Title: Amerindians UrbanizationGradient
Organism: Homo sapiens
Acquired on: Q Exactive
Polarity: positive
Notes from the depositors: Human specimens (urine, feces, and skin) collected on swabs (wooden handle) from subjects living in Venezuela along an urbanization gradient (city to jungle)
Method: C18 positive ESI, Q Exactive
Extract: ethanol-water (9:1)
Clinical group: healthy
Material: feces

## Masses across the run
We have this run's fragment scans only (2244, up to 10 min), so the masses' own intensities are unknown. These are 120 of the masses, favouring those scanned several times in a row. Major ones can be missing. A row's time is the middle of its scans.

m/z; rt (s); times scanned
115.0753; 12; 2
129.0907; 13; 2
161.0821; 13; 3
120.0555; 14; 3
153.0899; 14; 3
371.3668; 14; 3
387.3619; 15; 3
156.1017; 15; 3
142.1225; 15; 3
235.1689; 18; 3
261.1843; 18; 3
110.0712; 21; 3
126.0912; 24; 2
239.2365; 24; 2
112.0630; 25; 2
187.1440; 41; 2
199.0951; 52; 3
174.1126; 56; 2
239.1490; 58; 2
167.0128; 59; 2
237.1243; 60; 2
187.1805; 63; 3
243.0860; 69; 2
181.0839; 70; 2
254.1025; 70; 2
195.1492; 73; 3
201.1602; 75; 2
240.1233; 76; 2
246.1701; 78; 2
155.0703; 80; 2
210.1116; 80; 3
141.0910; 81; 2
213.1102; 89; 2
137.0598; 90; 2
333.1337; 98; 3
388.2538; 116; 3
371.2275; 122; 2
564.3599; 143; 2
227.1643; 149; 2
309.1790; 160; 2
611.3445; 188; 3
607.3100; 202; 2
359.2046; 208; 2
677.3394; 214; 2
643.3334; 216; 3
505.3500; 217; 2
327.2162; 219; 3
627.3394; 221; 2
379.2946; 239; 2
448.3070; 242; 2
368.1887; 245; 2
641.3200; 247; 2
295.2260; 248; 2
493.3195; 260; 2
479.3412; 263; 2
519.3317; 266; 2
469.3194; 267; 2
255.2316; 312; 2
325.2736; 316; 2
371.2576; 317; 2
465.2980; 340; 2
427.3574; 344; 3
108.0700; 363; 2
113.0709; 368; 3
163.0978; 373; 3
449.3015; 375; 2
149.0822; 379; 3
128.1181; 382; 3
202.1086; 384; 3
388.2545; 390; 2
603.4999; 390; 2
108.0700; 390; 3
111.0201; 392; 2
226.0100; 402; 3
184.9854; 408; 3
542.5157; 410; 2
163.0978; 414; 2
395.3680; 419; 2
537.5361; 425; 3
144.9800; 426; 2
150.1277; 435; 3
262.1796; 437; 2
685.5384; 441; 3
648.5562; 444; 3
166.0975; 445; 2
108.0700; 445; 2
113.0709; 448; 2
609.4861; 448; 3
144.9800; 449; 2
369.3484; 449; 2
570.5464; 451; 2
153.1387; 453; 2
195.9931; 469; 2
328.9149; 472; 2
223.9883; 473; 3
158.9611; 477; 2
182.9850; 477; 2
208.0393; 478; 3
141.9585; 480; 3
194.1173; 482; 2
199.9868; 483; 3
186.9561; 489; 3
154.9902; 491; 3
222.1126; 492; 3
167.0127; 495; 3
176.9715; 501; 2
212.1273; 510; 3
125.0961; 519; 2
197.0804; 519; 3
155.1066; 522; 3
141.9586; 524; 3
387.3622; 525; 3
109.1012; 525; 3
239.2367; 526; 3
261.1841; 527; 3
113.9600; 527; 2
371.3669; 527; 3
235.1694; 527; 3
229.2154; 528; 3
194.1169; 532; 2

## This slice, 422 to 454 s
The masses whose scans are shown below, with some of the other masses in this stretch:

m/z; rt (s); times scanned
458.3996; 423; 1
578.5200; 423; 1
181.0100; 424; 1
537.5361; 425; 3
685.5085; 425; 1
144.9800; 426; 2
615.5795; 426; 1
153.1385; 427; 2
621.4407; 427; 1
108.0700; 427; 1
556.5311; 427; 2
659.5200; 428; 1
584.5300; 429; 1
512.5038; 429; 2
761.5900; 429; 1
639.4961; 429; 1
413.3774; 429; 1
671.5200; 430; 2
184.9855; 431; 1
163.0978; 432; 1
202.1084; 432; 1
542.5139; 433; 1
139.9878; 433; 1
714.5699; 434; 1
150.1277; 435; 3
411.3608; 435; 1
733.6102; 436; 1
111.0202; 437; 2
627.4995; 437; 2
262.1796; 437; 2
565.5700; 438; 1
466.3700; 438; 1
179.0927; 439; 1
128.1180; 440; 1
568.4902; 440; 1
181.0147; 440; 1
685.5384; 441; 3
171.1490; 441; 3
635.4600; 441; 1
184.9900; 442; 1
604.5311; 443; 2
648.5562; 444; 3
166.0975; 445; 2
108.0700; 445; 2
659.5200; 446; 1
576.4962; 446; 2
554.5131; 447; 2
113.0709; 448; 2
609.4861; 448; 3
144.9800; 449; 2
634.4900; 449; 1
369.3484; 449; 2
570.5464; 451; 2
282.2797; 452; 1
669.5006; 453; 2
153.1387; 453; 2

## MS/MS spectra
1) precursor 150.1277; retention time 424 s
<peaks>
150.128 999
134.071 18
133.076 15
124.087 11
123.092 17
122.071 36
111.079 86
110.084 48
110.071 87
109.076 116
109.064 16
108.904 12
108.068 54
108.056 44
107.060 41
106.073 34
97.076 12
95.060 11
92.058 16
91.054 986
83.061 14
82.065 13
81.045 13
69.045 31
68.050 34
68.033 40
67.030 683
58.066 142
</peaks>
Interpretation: The ion is C10H16N+. Confidence 1.00.
Peak formulas, by exact mass: 58.066 C3H8N+ (loss of C7H8); 91.054 C7H7+ (loss of C3H9N); 150.128 C10H16N+ (precursor)

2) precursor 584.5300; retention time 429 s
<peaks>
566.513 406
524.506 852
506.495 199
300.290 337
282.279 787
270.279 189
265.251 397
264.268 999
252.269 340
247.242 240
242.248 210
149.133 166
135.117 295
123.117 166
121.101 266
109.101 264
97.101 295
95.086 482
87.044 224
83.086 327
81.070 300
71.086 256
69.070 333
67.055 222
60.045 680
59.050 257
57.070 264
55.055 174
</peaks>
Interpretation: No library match. Formula: undetermined. By mass alone: 149.133 C11H17+, 135.117 C10H15+, 123.117 C9H15+, 109.101 C8H13+, 97.101 C7H13+, 95.086 C7H11+, 87.044 C4H7O2+, 83.086 C6H11+, 81.070 C6H9+, 71.086 C5H11+, 69.070 C5H9+, 67.055 C5H7+, 60.045 C2H6NO+, 59.050 C3H7O+, 57.070 C4H9+, 55.055 C4H7+.

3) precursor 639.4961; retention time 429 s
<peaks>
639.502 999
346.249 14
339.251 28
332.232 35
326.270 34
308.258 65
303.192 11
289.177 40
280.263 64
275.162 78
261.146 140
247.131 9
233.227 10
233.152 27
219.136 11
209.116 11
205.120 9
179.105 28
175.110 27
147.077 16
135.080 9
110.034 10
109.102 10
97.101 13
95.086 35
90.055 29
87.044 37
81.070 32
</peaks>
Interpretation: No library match. Formula: undetermined. By mass alone: 110.034 C4H4N3O+, 109.102 C8H13+, 97.101 C7H13+, 95.086 C7H11+, 90.055 C3H8NO2+, 87.044 C4H7O2+, 81.070 C6H9+.

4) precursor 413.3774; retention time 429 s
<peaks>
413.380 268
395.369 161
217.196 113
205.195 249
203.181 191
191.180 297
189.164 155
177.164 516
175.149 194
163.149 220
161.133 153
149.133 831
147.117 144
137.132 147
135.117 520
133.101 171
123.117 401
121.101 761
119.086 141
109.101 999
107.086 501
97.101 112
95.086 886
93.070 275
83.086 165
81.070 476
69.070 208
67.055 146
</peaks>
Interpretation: Ion C29H49O+, likely [M+H]+ of C29H48O; structure open. Confidence 0.85. Class: Steroids and steroid derivatives.
Peak formulas, by exact mass: 67.055 C5H7+; 69.070 C5H9+; 81.070 C6H9+; 83.086 C6H11+; 93.070 C7H9+; 95.086 C7H11+; 97.101 C7H13+; 107.086 C8H11+; 109.101 C8H13+; 119.086 C9H11+; 123.117 C9H15+; 133.101 C10H13+; 135.117 C10H15+; 137.132 C10H17+; 147.117 C11H15+; 149.133 C11H17+; 161.133 C12H17+; 163.149 C12H19+; 175.149 C13H19+; 177.164 C13H21+; 189.164 C14H21+; 191.180 C14H23+; 203.181 C15H23+; 205.195 C15H25+; 217.196 C16H25+; 395.369 C29H47+ (loss of H2O); 413.380 C29H49O+ (precursor)

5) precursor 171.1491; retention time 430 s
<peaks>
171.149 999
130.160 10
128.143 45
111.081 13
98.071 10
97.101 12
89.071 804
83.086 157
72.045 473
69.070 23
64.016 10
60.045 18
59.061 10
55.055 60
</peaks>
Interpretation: Ion C9H19N2O+, likely [M+H]+ of C9H18N2O; structure open. Confidence 0.90.
Chance of each structure for C9H18N2O [M+H]+: 3-Cyclohexyl-1,1-dimethylurea, CN(C)C(=O)NC1CCCCC1, p=28%; none of these, p=72%
Peak formulas, by exact mass: 55.055 C4H7+; 72.045 C3H6NO+ (loss of C6H13N); 83.086 C6H11+ (loss of C3H8N2O); 89.071 C3H9N2O+ (loss of C6H10); 128.143 C8H18N+ (loss of HNCO); 171.149 C9H19N2O+ (precursor)

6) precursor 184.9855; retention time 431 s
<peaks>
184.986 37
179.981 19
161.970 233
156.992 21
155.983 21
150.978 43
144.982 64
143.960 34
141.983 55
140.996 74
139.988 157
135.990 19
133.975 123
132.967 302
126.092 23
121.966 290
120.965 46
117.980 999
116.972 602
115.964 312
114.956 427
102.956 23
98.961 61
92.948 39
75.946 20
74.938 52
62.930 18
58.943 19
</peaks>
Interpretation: Reads as inorganic or metal-containing ion. Confidence 0.80.

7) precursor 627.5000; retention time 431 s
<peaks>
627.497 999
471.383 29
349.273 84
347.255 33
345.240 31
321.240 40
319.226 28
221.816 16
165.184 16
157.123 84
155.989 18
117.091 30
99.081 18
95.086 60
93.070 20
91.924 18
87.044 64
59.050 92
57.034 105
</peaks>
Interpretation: Ion formula probably C38H68NaO5+. A better scan would help confirm this. Confidence 0.58.
Peak formulas, by exact mass: 57.034 C3H5O+; 59.050 C3H7O+; 87.044 C4H7O2+; 93.070 C7H9+; 95.086 C7H11+; 99.081 C6H11O+; 117.091 C6H13O2+; 157.123 C9H17O2+; 321.240 C18H34NaO3+; 345.240 C20H34NaO3+; 347.255 C20H36NaO3+; 627.497 C38H68NaO5+ (precursor)

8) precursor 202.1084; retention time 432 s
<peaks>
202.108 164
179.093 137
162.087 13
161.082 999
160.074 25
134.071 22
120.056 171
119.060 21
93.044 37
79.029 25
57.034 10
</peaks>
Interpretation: The ion is C10H12N5+. Confidence 1.00.
Peak formulas, by exact mass: 120.056 C6H6N3+ (loss of C4H6N2); 161.082 C8H9N4+ (loss of C2H3N); 202.108 C10H12N5+ (precursor)

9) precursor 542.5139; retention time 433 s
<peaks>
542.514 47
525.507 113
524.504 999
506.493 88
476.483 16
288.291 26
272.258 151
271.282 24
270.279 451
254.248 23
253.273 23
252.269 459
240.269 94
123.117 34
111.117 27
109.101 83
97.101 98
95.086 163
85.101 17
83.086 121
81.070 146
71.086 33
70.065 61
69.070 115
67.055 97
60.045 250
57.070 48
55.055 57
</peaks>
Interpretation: Ion C33H68NO4+, likely [M+H]+ of C33H67NO4; structure open. Confidence 0.98. Class: Sphingolipids.
Peak formulas, by exact mass: 55.055 C4H7+; 57.070 C4H9+; 60.045 C2H6NO+; 67.055 C5H7+; 69.070 C5H9+; 70.065 C4H8N+; 81.070 C6H9+; 83.086 C6H11+; 95.086 C7H11+; 97.101 C7H13+; 109.101 C8H13+; 240.269 C16H34N+; 252.269 C17H34N+; 270.279 C17H36NO+; 272.258 C16H34NO2+; 506.493 C33H64NO2+ (loss of 2 H2O); 524.504 C33H66NO3+ (loss of H2O); 542.514 C33H68NO4+ (precursor)

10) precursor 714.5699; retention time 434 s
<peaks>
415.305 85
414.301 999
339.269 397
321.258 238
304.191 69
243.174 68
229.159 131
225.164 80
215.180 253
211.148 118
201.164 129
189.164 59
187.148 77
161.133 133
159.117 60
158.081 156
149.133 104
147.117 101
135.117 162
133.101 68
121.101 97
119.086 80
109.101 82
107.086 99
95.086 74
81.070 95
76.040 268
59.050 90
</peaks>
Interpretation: Ion C44H76NO6+, likely [M+H]+ of C44H75NO6; structure open. Confidence 0.80. Class: Steroids and steroid derivatives.
Chance of each structure for C44H75NO6 [M+H]+: CCCCCCCCC=CCCCCCCCC(=O)OC1CCC2(C)C(CCC3C2CC(O)C2(C)C(C(C)CCC(=O)NCC(=O)O)CCC32)C1 (in silico), p=12%; CCCCCCCCC=CCCCCCCCC(=O)OC1CC2CC(O)CCC2(C)C2CCC3(C)C(C(C)CCC(=O)NCC(=O)O)CCC3C12 (in silico), p=4%; none of these, p=84%
Peak formulas, by exact mass: 59.050 C3H7O+; 76.040 C2H6NO2+; 81.070 C6H9+; 95.086 C7H11+; 107.086 C8H11+; 109.101 C8H13+; 119.086 C9H11+; 133.101 C10H13+; 135.117 C10H15+; 147.117 C11H15+; 149.133 C11H17+; 158.081 C7H12NO3+; 159.117 C12H15+; 161.133 C12H17+; 187.148 C14H19+; 189.164 C14H21+; 201.164 C15H21+; 211.148 C16H19+; 215.180 C16H23+; 225.164 C17H21+; 229.159 C16H21O+; 243.174 C17H23O+; 304.191 C18H26NO3+; 321.258 C24H33+; 339.269 C24H35O+; 414.301 C26H40NO3+

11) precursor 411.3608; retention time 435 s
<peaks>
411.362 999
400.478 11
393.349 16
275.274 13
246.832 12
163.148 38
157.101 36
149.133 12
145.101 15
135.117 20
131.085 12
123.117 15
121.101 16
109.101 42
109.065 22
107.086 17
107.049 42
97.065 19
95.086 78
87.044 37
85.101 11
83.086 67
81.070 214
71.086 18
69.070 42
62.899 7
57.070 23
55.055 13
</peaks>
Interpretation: The ion is C29H47O+. Confidence 1.00.
Peak formulas, by exact mass: 55.055 C4H7+; 57.070 C4H9+; 69.070 C5H9+; 71.086 C5H11+; 81.070 C6H9+; 83.086 C6H11+; 85.101 C6H13+; 95.086 C7H11+; 97.065 C6H9O+; 107.049 C7H7O+; 107.086 C8H11+; 109.065 C7H9O+; 109.101 C8H13+; 123.117 C9H15+; 131.085 C10H11+; 135.117 C10H15+; 145.101 C11H13+; 149.133 C11H17+; 157.101 C12H13+; 163.148 C12H19+; 275.274 C20H35+; 411.362 C29H47O+ (precursor)

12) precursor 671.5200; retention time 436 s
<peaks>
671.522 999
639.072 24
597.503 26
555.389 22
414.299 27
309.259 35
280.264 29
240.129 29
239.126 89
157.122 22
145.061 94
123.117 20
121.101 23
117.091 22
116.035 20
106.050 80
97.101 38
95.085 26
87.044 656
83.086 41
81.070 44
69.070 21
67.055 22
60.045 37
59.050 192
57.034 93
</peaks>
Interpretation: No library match. Formula: undetermined. By mass alone: 106.050 C3H8NO3+, 97.101 C7H13+, 87.044 C4H7O2+, 83.086 C6H11+, 81.070 C6H9+, 60.045 C2H6NO+, 59.050 C3H7O+, 57.034 C3H5O+.

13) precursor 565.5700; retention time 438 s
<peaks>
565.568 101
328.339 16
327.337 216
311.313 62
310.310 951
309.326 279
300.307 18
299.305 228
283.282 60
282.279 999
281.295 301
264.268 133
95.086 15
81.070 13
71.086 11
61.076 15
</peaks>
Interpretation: [M+H]+ of C36H72N2O2; probably N-[2-(hexadecanoylamino)ethyl]octadecanamide, CCCCCCCCCCCCCCCCCC(=O)NCCNC(=O)CCCCCCCCCCCCCCC or a near isomer. Confidence 0.73. Class: Fatty Acyls.
Peak formulas, by exact mass: 264.268 C18H34N+; 281.295 C18H37N2+; 282.279 C18H36NO+; 299.305 C18H39N2O+; 309.326 C20H41N2+; 310.310 C20H40NO+; 327.337 C20H43N2O+; 565.568 C36H73N2O2+ (precursor)

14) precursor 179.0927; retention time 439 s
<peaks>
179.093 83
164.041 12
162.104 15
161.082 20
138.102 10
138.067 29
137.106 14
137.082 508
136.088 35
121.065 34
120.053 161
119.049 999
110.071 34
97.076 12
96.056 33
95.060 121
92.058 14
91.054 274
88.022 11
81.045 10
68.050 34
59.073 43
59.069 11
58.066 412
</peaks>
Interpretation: The ion is C8H11N4O+. Confidence 0.99.
Peak formulas, by exact mass: 58.066 C3H8N+; 95.060 C5H7N2+ (loss of C3H4N2O); 137.082 C6H9N4+ (loss of C2H2O); 179.093 C8H11N4O+ (precursor)

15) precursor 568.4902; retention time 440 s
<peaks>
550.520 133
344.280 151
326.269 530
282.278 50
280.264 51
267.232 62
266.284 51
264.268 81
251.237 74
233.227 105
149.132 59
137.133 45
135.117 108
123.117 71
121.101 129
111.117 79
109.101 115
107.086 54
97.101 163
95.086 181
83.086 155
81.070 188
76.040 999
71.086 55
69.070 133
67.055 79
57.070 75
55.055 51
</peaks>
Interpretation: Ion C34H66NO5+, likely [M+H]+ of C34H65NO5; structure open. Confidence 0.97. Class: Carboxylic acids and derivatives.
Chance of each structure for C34H65NO5 [M+H]+: CC(C)CCCCCCCCCCCC(=O)OC(CCCCCCCCCCCC(C)C)CC(=O)NCC(=O)O, p=48%; none of these, p=52%
Peak formulas, by exact mass: 55.055 C4H7+; 57.070 C4H9+; 67.055 C5H7+; 69.070 C5H9+; 71.086 C5H11+; 76.040 C2H6NO2+; 81.070 C6H9+; 83.086 C6H11+; 95.086 C7H11+; 97.101 C7H13+; 107.086 C8H11+; 109.101 C8H13+; 111.117 C8H15+; 123.117 C9H15+; 135.117 C10H15+; 137.133 C10H17+; 149.132 C11H17+; 233.227 C17H29+; 251.237 C17H31O+; 264.268 C18H34N+; 266.284 C18H36N+; 267.232 C17H31O2+; 280.264 C18H34NO+; 282.278 C18H36NO+; 326.269 C19H36NO3+; 344.280 C19H38NO4+

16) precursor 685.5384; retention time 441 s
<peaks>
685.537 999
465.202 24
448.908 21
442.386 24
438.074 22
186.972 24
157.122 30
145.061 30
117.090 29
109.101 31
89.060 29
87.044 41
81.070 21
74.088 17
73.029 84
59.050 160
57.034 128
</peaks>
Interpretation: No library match. Formula: undetermined. By mass alone: 145.061 C5H9N2O3+, 109.101 C8H13+, 89.060 C4H9O2+, 87.044 C4H7O2+, 81.070 C6H9+, 73.029 C3H5O2+, 59.050 C3H7O+, 57.034 C3H5O+.

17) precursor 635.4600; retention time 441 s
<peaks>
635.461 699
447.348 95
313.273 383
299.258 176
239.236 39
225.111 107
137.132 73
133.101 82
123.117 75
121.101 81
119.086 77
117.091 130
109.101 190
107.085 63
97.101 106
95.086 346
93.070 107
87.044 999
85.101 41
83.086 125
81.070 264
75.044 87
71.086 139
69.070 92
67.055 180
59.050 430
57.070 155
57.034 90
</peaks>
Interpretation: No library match. Formula: undetermined. By mass alone: 137.132 C10H17+, 133.101 C10H13+, 123.117 C9H15+, 119.086 C9H11+, 109.101 C8H13+, 107.085 C8H11+, 97.101 C7H13+, 95.086 C7H11+, 93.070 C7H9+, 87.044 C4H7O2+, 83.086 C6H11+, 81.070 C6H9+, 75.044 C3H7O2+, 71.086 C5H11+, 69.070 C5H9+, 67.055 C5H7+, 59.050 C3H7O+, 57.070 C4H9+, 57.034 C3H5O+.

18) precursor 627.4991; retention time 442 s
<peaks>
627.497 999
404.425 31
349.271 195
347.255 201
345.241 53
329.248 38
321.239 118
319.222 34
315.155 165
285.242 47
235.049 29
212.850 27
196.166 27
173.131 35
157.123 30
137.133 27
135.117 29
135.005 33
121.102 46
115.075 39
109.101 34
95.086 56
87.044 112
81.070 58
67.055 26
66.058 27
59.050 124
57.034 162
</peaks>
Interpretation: Ion C38H68NaO5+, likely [M+Na]+ of C38H68O5; structure open. Confidence 0.78.
Peak formulas, by exact mass: 57.034 C3H5O+; 59.050 C3H7O+; 67.055 C5H7+; 81.070 C6H9+; 87.044 C4H7O2+; 95.086 C7H11+; 109.101 C8H13+; 115.075 C6H11O2+; 135.005 C5H4NaO3+; 135.117 C10H15+; 137.133 C10H17+; 157.123 C9H17O2+; 285.242 C17H33O3+; 315.155 C17H24NaO4+; 321.239 C18H34NaO3+; 329.248 C22H33O2+; 347.255 C20H36NaO3+; 349.271 C20H38NaO3+; 627.497 C38H68NaO5+ (precursor)

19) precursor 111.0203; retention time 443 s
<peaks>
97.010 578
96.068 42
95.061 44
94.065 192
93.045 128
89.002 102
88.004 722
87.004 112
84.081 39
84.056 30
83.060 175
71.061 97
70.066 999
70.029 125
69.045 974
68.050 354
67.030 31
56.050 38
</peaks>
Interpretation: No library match. Formula: undetermined.

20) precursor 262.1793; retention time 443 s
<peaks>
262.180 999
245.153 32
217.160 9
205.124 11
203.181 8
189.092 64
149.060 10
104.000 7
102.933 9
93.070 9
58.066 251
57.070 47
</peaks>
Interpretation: The ion is C16H24NO2+. Confidence 1.00.
Peak formulas, by exact mass: 57.070 C4H9+; 58.066 C3H8N+; 189.092 C12H13O2+ (loss of C4H11N); 205.124 C13H17O2+ (loss of C3H7N); 245.153 C16H21O2+ (loss of NH3); 262.180 C16H24NO2+ (precursor)

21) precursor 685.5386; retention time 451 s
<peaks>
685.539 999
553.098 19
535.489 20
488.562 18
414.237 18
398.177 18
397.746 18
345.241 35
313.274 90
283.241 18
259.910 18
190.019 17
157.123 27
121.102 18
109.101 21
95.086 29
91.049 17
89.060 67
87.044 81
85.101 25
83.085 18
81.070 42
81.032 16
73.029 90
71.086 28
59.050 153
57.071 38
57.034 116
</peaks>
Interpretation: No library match. Ranked ion formulas (unconfirmed): C43H73O6+, score 0.35. By mass alone: 109.101 C8H13+, 95.086 C7H11+, 89.060 C4H9O2+, 87.044 C4H7O2+, 85.101 C6H13+, 83.085 C6H11+, 81.070 C6H9+, 73.029 C3H5O2+, 71.086 C5H11+, 59.050 C3H7O+, 57.071 C4H9+, 57.034 C3H5O+.

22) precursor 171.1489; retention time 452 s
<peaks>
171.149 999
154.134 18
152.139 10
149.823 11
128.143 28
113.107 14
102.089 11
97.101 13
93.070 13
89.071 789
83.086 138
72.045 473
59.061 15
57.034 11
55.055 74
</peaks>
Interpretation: Ion C9H19N2O+, likely [M+H]+ of C9H18N2O; structure open. Confidence 0.90.
Chance of each structure for C9H18N2O [M+H]+: 3-Cyclohexyl-1,1-dimethylurea, CN(C)C(=O)NC1CCCCC1, p=28%; none of these, p=72%
Peak formulas, by exact mass: 55.055 C4H7+; 72.045 C3H6NO+ (loss of C6H13N); 83.086 C6H11+ (loss of C3H8N2O); 89.071 C3H9N2O+ (loss of C6H10); 171.149 C9H19N2O+ (precursor)

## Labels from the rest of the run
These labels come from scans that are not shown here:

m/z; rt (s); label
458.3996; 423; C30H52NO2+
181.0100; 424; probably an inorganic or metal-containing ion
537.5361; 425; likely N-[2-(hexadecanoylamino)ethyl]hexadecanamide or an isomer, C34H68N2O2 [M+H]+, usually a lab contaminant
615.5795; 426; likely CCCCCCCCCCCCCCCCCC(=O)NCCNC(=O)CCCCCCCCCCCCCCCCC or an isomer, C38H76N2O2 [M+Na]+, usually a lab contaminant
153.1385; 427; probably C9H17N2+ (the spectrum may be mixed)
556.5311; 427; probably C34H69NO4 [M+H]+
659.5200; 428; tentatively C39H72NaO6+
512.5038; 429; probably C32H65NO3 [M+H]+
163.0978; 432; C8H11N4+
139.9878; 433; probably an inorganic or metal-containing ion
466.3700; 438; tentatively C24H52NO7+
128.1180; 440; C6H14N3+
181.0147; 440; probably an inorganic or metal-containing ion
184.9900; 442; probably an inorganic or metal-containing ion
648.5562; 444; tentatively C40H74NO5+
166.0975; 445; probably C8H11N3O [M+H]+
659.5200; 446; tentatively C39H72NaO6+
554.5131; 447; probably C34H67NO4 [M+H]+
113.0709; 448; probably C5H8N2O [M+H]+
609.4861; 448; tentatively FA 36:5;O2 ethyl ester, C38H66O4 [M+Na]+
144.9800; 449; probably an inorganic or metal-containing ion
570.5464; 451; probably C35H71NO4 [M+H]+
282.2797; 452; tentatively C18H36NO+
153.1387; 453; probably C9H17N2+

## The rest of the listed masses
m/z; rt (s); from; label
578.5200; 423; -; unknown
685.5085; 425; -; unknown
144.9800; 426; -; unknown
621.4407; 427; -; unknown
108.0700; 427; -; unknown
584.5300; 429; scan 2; unknown
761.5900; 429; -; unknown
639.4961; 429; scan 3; unknown
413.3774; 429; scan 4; probably C29H48O [M+H]+
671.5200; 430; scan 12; unknown
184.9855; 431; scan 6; probably an inorganic or metal-containing ion
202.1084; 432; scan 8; C10H12N5+
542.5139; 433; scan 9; probably C33H67NO4 [M+H]+
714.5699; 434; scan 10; probably C44H75NO6 [M+H]+
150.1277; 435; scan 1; C10H16N+
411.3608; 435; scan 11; C29H47O+
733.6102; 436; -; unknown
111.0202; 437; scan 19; unknown
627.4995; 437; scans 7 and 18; probably C38H68O5 [M+Na]+
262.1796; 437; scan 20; C16H24NO2+
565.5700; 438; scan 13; likely N-[2-(hexadecanoylamino)ethyl]octadecanamide or an isomer, C36H72N2O2 [M+H]+, usually a lab contaminant
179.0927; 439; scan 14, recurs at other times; C8H11N4O+ (perhaps background, or a peak's tail)
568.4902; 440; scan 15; probably C34H65NO5 [M+H]+
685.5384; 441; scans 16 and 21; unknown
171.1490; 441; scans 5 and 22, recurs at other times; probably C9H18N2O [M+H]+ (perhaps background, or a peak's tail)
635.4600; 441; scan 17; unknown
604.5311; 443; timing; probably [M+NH4]+ of the molecule that gives 609.4861 (tentatively FA 36:5;O2 ethyl ester)
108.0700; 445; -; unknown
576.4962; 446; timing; probably [M+Na]+ of the molecule that gives 554.5131 (C34H67NO4)
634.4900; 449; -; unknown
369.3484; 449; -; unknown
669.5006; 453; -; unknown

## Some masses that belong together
- At 447 s, 2 masses probably come from one molecule, C34H67NO4: 554.5131 [M+H]+ and 576.4962 [M+Na]+.
- At 448 s, 2 masses probably come from one molecule, tentatively FA 36:5;O2 ethyl ester (C38H66O4): 609.4861 [M+Na]+ and 604.5311 [M+NH4]+.